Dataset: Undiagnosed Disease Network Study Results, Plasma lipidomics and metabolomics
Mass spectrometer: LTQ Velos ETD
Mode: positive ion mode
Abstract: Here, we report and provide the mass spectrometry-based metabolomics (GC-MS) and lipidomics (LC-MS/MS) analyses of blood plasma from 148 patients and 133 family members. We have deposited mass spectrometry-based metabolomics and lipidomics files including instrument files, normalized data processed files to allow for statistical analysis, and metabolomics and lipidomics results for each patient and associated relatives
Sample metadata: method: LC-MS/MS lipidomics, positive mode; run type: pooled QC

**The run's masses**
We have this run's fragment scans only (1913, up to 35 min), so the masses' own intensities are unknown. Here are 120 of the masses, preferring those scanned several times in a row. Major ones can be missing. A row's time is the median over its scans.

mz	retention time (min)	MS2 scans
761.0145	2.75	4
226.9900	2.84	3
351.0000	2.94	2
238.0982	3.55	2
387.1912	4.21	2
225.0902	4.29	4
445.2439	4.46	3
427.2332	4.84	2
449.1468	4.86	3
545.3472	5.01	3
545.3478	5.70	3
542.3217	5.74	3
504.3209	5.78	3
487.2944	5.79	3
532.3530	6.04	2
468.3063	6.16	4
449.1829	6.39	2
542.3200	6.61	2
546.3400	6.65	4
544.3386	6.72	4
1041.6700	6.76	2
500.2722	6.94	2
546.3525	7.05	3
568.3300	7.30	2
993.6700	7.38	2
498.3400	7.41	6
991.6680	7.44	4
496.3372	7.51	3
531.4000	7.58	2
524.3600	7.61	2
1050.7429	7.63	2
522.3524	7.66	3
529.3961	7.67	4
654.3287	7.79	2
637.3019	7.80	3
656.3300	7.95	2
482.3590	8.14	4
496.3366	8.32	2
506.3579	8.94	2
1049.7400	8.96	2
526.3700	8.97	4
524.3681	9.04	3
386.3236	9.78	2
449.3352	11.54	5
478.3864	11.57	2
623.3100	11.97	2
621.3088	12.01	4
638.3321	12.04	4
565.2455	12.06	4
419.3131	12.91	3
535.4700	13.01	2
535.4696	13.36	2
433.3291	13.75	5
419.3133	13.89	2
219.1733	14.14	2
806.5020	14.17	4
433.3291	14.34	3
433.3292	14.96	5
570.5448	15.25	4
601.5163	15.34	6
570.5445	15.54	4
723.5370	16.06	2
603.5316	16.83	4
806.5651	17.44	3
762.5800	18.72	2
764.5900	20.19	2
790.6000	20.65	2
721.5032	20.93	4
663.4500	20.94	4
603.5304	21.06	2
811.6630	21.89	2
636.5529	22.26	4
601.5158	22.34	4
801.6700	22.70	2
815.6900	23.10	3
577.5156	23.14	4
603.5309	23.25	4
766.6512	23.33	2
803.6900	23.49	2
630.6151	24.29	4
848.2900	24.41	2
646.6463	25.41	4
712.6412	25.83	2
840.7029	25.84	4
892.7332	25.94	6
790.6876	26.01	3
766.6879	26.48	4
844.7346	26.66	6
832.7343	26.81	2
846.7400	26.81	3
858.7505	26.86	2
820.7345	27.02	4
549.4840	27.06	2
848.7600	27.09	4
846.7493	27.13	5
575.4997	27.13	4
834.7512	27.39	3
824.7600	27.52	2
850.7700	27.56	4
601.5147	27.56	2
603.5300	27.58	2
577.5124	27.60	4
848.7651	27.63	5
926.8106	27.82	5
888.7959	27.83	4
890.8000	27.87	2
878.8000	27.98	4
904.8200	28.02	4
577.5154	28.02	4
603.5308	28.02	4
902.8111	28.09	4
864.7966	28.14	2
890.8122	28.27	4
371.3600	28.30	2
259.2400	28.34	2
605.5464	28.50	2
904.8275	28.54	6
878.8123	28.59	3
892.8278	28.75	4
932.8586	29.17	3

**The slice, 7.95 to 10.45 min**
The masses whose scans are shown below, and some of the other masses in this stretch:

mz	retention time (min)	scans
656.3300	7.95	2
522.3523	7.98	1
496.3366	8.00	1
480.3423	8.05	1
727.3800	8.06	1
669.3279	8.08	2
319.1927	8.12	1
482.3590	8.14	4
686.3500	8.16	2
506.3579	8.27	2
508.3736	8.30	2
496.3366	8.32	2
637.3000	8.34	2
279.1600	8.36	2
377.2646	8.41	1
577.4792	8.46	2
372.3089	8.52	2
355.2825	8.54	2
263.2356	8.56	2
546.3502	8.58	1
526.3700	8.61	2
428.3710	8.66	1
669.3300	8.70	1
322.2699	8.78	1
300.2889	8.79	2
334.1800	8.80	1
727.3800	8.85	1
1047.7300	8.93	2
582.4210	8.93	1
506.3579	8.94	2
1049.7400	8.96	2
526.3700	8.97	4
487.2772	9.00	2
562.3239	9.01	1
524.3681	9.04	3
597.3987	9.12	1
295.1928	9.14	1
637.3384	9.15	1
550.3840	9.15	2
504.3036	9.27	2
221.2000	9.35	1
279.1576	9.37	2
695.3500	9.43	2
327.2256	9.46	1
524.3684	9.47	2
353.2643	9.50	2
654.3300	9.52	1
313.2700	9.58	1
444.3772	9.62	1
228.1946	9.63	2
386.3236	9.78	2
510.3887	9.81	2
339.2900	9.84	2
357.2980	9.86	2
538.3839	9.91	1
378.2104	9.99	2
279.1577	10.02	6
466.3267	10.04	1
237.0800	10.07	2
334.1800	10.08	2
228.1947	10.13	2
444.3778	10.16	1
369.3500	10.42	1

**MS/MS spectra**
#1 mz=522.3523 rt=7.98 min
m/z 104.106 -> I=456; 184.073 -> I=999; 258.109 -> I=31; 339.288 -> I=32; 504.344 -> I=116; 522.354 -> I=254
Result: Level 3: LPC 18:1 | C26H52NO7P | [M+H]+.
Fragment ions:
- m/z 104.106 C5H14NO+
- m/z 184.073 C5H15NO4P+
- m/z 504.344 C26H51NO6P+
- m/z 522.354 C26H53NO7P+ precursor

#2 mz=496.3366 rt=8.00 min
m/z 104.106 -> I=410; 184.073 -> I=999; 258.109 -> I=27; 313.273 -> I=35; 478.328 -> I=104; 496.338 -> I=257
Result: Fragments are those of a lysophosphatidylcholine. Mass fits LPC 16:0, C24H50NO7P, as [M+H]+.
Fragment ions:
- m/z 104.106 C5H14NO+
- m/z 184.073 C5H15NO4P+
- m/z 478.328 C24H49NO6P+
- m/z 496.338 C24H51NO7P+ precursor

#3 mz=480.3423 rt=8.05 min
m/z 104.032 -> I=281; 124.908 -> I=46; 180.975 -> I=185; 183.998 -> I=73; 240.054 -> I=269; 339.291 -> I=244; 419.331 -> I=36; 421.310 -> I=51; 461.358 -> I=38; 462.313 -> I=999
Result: Best ion formula, uncertain: C24H51NO6P+. A better scan would help confirm this.

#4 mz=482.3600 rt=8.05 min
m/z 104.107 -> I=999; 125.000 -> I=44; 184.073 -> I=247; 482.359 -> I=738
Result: Likely the lipid LPC O-16:0 (C24H52NO6P, [M+H]+).
Fragment ions:
- m/z 104.107 C5H14NO+
- m/z 125.000 C2H6O4P+
- m/z 184.073 C5H15NO4P+
- m/z 482.359 C24H53NO6P+ precursor

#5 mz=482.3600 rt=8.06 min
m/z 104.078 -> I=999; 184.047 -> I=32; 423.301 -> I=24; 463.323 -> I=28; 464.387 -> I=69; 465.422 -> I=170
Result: Composition C24H53NO6P+; not identified further. A better scan would help confirm this. Some main peaks are unassigned, so the spectrum may be mixed.

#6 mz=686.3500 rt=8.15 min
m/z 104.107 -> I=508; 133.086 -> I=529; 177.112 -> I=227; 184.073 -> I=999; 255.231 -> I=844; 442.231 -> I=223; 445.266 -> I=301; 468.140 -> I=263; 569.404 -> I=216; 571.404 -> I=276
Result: Fragments with one fitting formula: 133.086 C6H13O3+, 104.107 C5H14NO+. Commonly read as 133.086 (polyethylene glycol unit), 104.107 (choline), though other structures fit.

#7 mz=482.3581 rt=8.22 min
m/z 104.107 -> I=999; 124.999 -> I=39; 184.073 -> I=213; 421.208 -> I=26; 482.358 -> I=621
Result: Likely the lipid LPC O-16:0 (C24H52NO6P, [M+H]+).
Fragment ions:
- m/z 104.107 C5H14NO+
- m/z 184.073 C5H15NO4P+
- m/z 482.358 C24H53NO6P+ precursor

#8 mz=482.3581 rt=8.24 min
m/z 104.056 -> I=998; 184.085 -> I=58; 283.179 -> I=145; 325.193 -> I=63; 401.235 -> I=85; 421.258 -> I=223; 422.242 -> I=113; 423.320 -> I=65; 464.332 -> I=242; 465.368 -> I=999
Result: Best ion formula, uncertain: C24H53NO6P+. A better scan would help confirm this. Some main peaks are unassigned, so the spectrum may be mixed.

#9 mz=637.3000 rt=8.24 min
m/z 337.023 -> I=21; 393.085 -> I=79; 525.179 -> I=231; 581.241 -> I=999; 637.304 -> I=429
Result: Best ion formula, uncertain: C33H51O8P2+. Another ion of the same compound would help confirm this.
Fragment ions:
- m/z 393.085 C15H23O8P2+
- m/z 525.179 C25H35O8P2+
- m/z 581.241 C29H43O8P2+
- m/z 637.304 C33H51O8P2+ precursor

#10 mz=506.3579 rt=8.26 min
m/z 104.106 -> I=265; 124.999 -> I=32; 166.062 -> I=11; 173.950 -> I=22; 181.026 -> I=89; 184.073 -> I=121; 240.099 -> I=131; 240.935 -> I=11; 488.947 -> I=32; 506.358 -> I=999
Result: Lipid LPC O-18:2 (C26H52NO6P, [M+H]+); chains and positions are not fixed.
Fragment ions:
- m/z 104.106 C5H14NO+
- m/z 124.999 C2H6O4P+
- m/z 181.026 C5H10O5P+
- m/z 184.073 C5H15NO4P+
- m/z 240.099 C8H19NO5P+
- m/z 506.358 C26H53NO6P+ precursor

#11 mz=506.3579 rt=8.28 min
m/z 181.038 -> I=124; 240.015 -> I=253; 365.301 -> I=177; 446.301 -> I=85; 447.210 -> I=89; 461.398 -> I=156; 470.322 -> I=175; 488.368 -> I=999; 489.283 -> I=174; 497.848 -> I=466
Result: Composition C26H53NO6P+; not identified further. A better scan would help confirm this.

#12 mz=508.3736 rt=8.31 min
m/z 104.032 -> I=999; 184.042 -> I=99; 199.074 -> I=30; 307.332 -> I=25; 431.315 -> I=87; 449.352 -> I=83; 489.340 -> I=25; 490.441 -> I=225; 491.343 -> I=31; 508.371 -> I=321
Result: Best ion formula, uncertain: C26H55NO6P+. A better scan would help confirm this. Some main peaks are unassigned, so the spectrum may be mixed.

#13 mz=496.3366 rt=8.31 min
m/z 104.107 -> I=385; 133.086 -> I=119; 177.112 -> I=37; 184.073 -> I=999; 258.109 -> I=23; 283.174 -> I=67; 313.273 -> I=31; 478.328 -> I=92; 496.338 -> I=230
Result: Fragments are those of a lysophosphatidylcholine. Mass fits LPC 16:0, C24H50NO7P, as [M+H]+.
Fragment ions:
- m/z 104.107 C5H14NO+
- m/z 184.073 C5H15NO4P+
- m/z 478.328 C24H49NO6P+
- m/z 496.338 C24H51NO7P+ precursor

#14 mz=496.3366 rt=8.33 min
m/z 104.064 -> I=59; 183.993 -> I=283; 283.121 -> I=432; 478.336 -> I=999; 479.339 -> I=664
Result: Composition C24H51NO7P+; not identified further. A better scan would help confirm this.

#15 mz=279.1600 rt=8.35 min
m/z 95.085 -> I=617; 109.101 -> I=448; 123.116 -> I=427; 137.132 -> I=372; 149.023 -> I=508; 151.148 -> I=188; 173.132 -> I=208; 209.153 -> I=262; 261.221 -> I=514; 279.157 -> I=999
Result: Fragments with one fitting formula: 173.132 C13H17+, 151.148 C11H19+, 137.132 C10H17+, 123.116 C9H15+, 109.101 C8H13+, 95.085 C7H11+.

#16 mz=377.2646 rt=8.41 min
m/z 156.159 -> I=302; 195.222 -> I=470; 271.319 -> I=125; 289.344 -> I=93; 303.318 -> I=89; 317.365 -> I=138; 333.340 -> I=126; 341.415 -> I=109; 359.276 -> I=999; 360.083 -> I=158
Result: Best ion formula, uncertain: C21H38NaO4+. Another ion of the same compound would help confirm this.

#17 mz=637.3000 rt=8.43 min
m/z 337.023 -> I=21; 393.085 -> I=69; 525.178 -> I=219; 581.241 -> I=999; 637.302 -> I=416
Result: Best ion formula, uncertain: C33H51O8P2+. A better scan would help confirm this.
Possible structures for C33H50O8P2 [M+H]+ (probability):
- CC(C)(C)c1ccc(OP2(=O)OCC3(CO2)COP(=O)(Oc2ccc(C(C)(C)C)cc2C(C)(C)C)OC3)c(C(C)(C)C)c1, p=34%
- none of these, p=66%
Fragment ions:
- m/z 393.085 C15H23O8P2+
- m/z 525.178 C25H35O8P2+
- m/z 581.241 C29H43O8P2+
- m/z 637.302 C33H51O8P2+ precursor

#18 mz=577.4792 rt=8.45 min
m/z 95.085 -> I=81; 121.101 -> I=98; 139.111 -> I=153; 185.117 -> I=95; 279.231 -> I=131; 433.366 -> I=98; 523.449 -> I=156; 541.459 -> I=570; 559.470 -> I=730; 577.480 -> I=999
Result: Composition C36H65O5+; not identified further.
Fragment ions:
- m/z 95.085 C7H11+
- m/z 121.101 C9H13+
- m/z 139.111 C9H15O+
- m/z 185.117 C10H17O3+
- m/z 279.231 C18H31O2+
- m/z 433.366 C28H49O3+
- m/z 523.449 C36H59O2+
- m/z 541.459 C36H61O3+
- m/z 559.470 C36H63O4+
- m/z 577.480 C36H65O5+ precursor

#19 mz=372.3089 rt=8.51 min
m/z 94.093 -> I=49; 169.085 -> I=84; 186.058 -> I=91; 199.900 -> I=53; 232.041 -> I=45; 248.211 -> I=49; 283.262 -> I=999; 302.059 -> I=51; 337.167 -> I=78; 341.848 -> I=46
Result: Composition C21H42NO4+; not identified further. Class: Fatty Acyls.
Fragment ions:
- m/z 169.085 C9H13O3+
- m/z 283.262 C18H35O2+

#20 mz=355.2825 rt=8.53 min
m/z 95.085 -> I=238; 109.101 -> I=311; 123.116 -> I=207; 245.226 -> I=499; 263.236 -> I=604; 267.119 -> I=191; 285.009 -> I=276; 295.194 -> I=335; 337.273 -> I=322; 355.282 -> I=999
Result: Ion C21H39O4+, likely [M+H]+ of C21H38O4; structure open.
Fragment ions:
- m/z 95.085 C7H11+
- m/z 109.101 C8H13+
- m/z 123.116 C9H15+
- m/z 245.226 C18H29+
- m/z 263.236 C18H31O+
- m/z 337.273 C21H37O3+
- m/z 355.282 C21H39O4+ precursor

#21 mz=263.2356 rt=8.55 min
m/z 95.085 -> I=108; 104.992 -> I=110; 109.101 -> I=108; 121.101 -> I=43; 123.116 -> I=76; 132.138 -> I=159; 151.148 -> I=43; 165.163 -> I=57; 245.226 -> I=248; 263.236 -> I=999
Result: Composition C18H31O+; not identified further.
Fragment ions:
- m/z 95.085 C7H11+
- m/z 109.101 C8H13+
- m/z 121.101 C9H13+
- m/z 123.116 C9H15+
- m/z 151.148 C11H19+
- m/z 165.163 C12H21+
- m/z 245.226 C18H29+
- m/z 263.236 C18H31O+ precursor

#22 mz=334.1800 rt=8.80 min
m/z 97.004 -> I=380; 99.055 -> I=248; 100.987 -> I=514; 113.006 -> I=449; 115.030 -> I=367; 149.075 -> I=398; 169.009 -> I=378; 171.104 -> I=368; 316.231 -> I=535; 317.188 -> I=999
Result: Fragments with one fitting formula: 99.055 C4H7N2O+.

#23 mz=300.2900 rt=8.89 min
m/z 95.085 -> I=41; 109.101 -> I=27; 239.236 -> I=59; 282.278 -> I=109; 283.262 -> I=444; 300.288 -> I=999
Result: Ion C18H38NO2+, likely [M+H]+ of C18H37NO2; structure open.
Possible structures for C18H37NO2 [M+H]+ (probability):
- Palmitoylethanolamide, CCCCCCCCCCCCCCCC(=O)NCCO, p=19%
- none of these, p=81%
Fragment ions:
- m/z 95.085 C7H11+
- m/z 109.101 C8H13+
- m/z 239.236 C16H31O+
- m/z 282.278 C18H36NO+
- m/z 283.262 C18H35O2+
- m/z 300.288 C18H38NO2+ precursor

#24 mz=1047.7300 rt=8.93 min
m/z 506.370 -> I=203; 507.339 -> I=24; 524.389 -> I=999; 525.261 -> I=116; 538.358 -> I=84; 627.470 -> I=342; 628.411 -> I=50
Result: Composition C52H109N2O14P2+; not identified further. A better scan would help confirm this. Some main peaks are unassigned, so the spectrum may be mixed.

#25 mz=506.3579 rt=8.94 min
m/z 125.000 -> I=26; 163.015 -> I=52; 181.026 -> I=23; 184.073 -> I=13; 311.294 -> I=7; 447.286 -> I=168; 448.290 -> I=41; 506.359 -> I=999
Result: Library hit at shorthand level: LPC O-18:2 | C26H52NO6P | [M+H]+. Class: ether lysophosphatidylcholine.
Fragment ions:
- m/z 125.000 C2H6O4P+
- m/z 163.015 C5H8O4P+
- m/z 181.026 C5H10O5P+
- m/z 184.073 C5H15NO4P+
- m/z 447.286 C23H44O6P+
- m/z 506.359 C26H53NO6P+ precursor

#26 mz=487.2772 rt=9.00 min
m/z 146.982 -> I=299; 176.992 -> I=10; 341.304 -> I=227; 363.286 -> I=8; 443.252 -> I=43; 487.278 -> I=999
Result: Ion C23H45NaO7P+, likely [M+Na]+ of C23H45O7P; structure open.
Possible structures for C23H45O7P [M+Na]+ (probability):
- CCCCCCCCCCCCCCCCCC(=O)OCC(O)COP1(=O)OCCO1 (in silico), p=19%
- none of these, p=81%
Fragment ions:
- m/z 146.982 C2H5NaO4P+
- m/z 341.304 C21H41O3+
- m/z 443.252 C21H41NaO6P+
- m/z 487.278 C23H45NaO7P+ precursor

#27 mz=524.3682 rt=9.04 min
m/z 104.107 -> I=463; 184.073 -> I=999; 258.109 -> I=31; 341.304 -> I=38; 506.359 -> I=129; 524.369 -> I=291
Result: Fragments are those of a lysophosphatidylcholine. Mass fits LPC 18:0, C26H54NO7P, as [M+H]+.
Fragment ions:
- m/z 104.107 C5H14NO+
- m/z 184.073 C5H15NO4P+
- m/z 506.359 C26H53NO6P+
- m/z 524.369 C26H55NO7P+ precursor

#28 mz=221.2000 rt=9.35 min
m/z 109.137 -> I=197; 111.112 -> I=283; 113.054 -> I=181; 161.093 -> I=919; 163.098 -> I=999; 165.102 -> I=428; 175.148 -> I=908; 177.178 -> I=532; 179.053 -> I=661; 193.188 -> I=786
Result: Unknown.

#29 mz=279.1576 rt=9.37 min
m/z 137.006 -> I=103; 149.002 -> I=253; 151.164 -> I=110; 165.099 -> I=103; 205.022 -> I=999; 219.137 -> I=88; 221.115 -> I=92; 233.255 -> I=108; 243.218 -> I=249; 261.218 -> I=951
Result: Best ion formula, uncertain: C16H23O4+. Some main peaks are unassigned, so the spectrum may be mixed.

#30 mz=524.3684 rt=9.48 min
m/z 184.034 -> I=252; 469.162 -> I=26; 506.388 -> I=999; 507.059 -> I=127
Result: Composition C26H55NO7P+; not identified further. A better scan would help confirm this. Some main peaks are unassigned, so the spectrum may be mixed.

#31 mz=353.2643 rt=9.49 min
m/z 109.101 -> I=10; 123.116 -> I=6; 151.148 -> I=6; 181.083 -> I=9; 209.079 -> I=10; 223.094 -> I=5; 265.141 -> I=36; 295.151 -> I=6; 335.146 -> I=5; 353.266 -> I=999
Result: Fragments with one fitting formula: 151.148 C11H19+, 123.116 C9H15+, 109.101 C8H13+.

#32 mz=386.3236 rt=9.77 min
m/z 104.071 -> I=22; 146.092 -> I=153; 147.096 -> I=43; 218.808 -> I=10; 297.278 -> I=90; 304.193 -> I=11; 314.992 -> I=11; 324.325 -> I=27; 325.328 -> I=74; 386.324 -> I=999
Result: Composition C22H44NO4+; not identified further. A better scan would help confirm this.

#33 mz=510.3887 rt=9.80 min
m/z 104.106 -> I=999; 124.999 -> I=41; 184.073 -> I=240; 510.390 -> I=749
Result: Likely the lipid LPC O-18:0 (C26H56NO6P, [M+H]+).
Fragment ions:
- m/z 104.106 C5H14NO+
- m/z 124.999 C2H6O4P+
- m/z 184.073 C5H15NO4P+
- m/z 510.390 C26H57NO6P+ precursor

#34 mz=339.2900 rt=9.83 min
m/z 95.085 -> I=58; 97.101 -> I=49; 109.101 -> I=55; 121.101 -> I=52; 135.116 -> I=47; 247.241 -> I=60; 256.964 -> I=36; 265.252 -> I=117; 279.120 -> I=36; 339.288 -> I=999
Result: Fragments with one fitting formula: 135.116 C10H15+, 121.101 C9H13+, 109.101 C8H13+, 97.101 C7H13+, 95.085 C7H11+.

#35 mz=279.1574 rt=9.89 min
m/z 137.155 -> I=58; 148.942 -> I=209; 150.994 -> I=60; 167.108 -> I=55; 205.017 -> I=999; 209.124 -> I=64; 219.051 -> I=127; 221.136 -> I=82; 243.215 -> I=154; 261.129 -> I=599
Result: Composition C16H23O4+; not identified further. A better scan would help confirm this. Some main peaks are unassigned, so the spectrum may be mixed.

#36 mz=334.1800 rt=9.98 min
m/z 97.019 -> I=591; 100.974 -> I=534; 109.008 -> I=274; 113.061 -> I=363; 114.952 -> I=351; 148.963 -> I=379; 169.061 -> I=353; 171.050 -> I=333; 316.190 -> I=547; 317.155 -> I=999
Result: Neutral losses: NH3 to 317.155.

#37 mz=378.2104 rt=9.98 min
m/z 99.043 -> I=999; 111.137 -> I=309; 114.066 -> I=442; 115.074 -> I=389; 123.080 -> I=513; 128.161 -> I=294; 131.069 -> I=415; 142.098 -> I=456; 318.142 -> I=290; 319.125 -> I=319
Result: Best ion formula, uncertain: C17H32NO8+. A better scan would help confirm this.
Fragment ions:
- m/z 99.043 C5H7O2+
- m/z 115.074 C6H11O2+
- m/z 123.080 C8H11O+

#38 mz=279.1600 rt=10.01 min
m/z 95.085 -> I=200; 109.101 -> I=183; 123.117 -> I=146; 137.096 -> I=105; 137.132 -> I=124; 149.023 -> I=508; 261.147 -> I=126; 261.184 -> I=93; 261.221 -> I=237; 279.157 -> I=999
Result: Fragments with one fitting formula: 137.132 C10H17+, 137.096 C9H13O+, 123.117 C9H15+, 109.101 C8H13+, 95.085 C7H11+.

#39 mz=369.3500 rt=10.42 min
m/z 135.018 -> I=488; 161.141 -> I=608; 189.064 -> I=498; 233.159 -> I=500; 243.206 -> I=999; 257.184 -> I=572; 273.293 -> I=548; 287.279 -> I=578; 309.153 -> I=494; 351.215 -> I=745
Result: Composition C27H45+; not identified further. A better scan would help confirm this. Some main peaks are unassigned, so the spectrum may be mixed.

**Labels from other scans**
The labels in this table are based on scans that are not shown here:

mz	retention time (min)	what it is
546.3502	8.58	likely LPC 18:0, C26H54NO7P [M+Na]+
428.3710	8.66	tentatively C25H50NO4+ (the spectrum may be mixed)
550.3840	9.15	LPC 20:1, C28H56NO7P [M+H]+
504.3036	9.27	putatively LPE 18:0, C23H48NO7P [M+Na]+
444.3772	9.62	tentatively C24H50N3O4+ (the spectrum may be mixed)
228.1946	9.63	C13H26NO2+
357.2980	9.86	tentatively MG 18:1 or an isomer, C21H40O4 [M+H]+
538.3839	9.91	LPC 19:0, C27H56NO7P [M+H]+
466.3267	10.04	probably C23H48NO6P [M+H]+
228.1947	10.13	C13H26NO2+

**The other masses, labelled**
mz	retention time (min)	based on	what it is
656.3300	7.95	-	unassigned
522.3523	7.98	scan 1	LPC 18:1, C26H52NO7P [M+H]+
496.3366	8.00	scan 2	LPC 16:0, C24H50NO7P [M+H]+
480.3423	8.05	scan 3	tentatively C24H51NO6P+
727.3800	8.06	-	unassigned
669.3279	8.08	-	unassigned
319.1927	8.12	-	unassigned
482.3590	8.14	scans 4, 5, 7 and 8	likely LPC O-16:0, C24H52NO6P [M+H]+
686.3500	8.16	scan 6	unassigned
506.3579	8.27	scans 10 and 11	LPC O-18:2, C26H52NO6P [M+H]+
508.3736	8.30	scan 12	tentatively C26H55NO6P+ (the spectrum may be mixed)
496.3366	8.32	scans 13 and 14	LPC 16:0, C24H50NO7P [M+H]+
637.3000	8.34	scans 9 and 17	tentatively C33H51O8P2+
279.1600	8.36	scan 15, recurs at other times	unassigned (perhaps background, or a peak's tail)
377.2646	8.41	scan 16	tentatively C21H38NaO4+
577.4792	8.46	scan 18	C36H65O5+
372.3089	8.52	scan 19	C21H42NO4+
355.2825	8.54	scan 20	probably C21H38O4 [M+H]+
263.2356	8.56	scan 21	C18H31O+
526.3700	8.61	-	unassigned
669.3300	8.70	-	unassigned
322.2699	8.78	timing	probably [M+Na]+ of the molecule that gives 300.2889 (C18H37NO2)
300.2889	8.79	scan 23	probably C18H37NO2 [M+H]+
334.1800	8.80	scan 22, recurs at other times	unassigned (perhaps background, or a peak's tail)
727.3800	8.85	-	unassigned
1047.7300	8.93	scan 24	probably C52H109N2O14P2+ (the spectrum may be mixed)
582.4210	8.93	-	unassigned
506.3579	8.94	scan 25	putatively LPC O-18:2, C26H52NO6P [M+H]+
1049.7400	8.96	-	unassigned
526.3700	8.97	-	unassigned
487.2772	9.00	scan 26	probably C23H45O7P [M+Na]+
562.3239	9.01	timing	probably [M+K]+ of the molecule that gives 524.3681 (LPC 18:0)
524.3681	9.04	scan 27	LPC 18:0, C26H54NO7P [M+H]+
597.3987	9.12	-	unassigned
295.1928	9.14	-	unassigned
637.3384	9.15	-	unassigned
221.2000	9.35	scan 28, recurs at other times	unassigned (perhaps background, or a peak's tail)
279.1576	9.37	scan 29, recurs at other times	tentatively C16H23O4+ (the spectrum may be mixed) (perhaps background, or a peak's tail)
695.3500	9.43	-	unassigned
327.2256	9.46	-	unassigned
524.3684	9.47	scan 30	probably C26H55NO7P+ (the spectrum may be mixed)
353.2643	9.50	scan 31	unassigned
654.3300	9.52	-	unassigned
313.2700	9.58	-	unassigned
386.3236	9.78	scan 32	probably C22H44NO4+
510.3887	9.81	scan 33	likely LPC O-18:0, C26H56NO6P [M+H]+
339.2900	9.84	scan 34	unassigned
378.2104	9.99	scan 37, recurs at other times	tentatively C17H32NO8+ (perhaps background, or a peak's tail)
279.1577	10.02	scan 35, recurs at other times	probably C16H23O4+ (the spectrum may be mixed) (perhaps background, or a peak's tail)
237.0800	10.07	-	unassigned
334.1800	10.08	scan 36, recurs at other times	unassigned (perhaps background, or a peak's tail)
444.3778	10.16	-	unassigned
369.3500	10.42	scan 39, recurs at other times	probably C27H45+ (the spectrum may be mixed) (perhaps background, or a peak's tail)

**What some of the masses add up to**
- At 8.79 min, 2 masses probably come from one molecule, C18H37NO2: 300.2889 [M+H]+ and 322.2699 [M+Na]+.
- At 9.04 min, 2 masses probably come from one molecule, LPC 18:0 (C26H54NO7P): 524.3681 [M+H]+ and 562.3239 [M+K]+.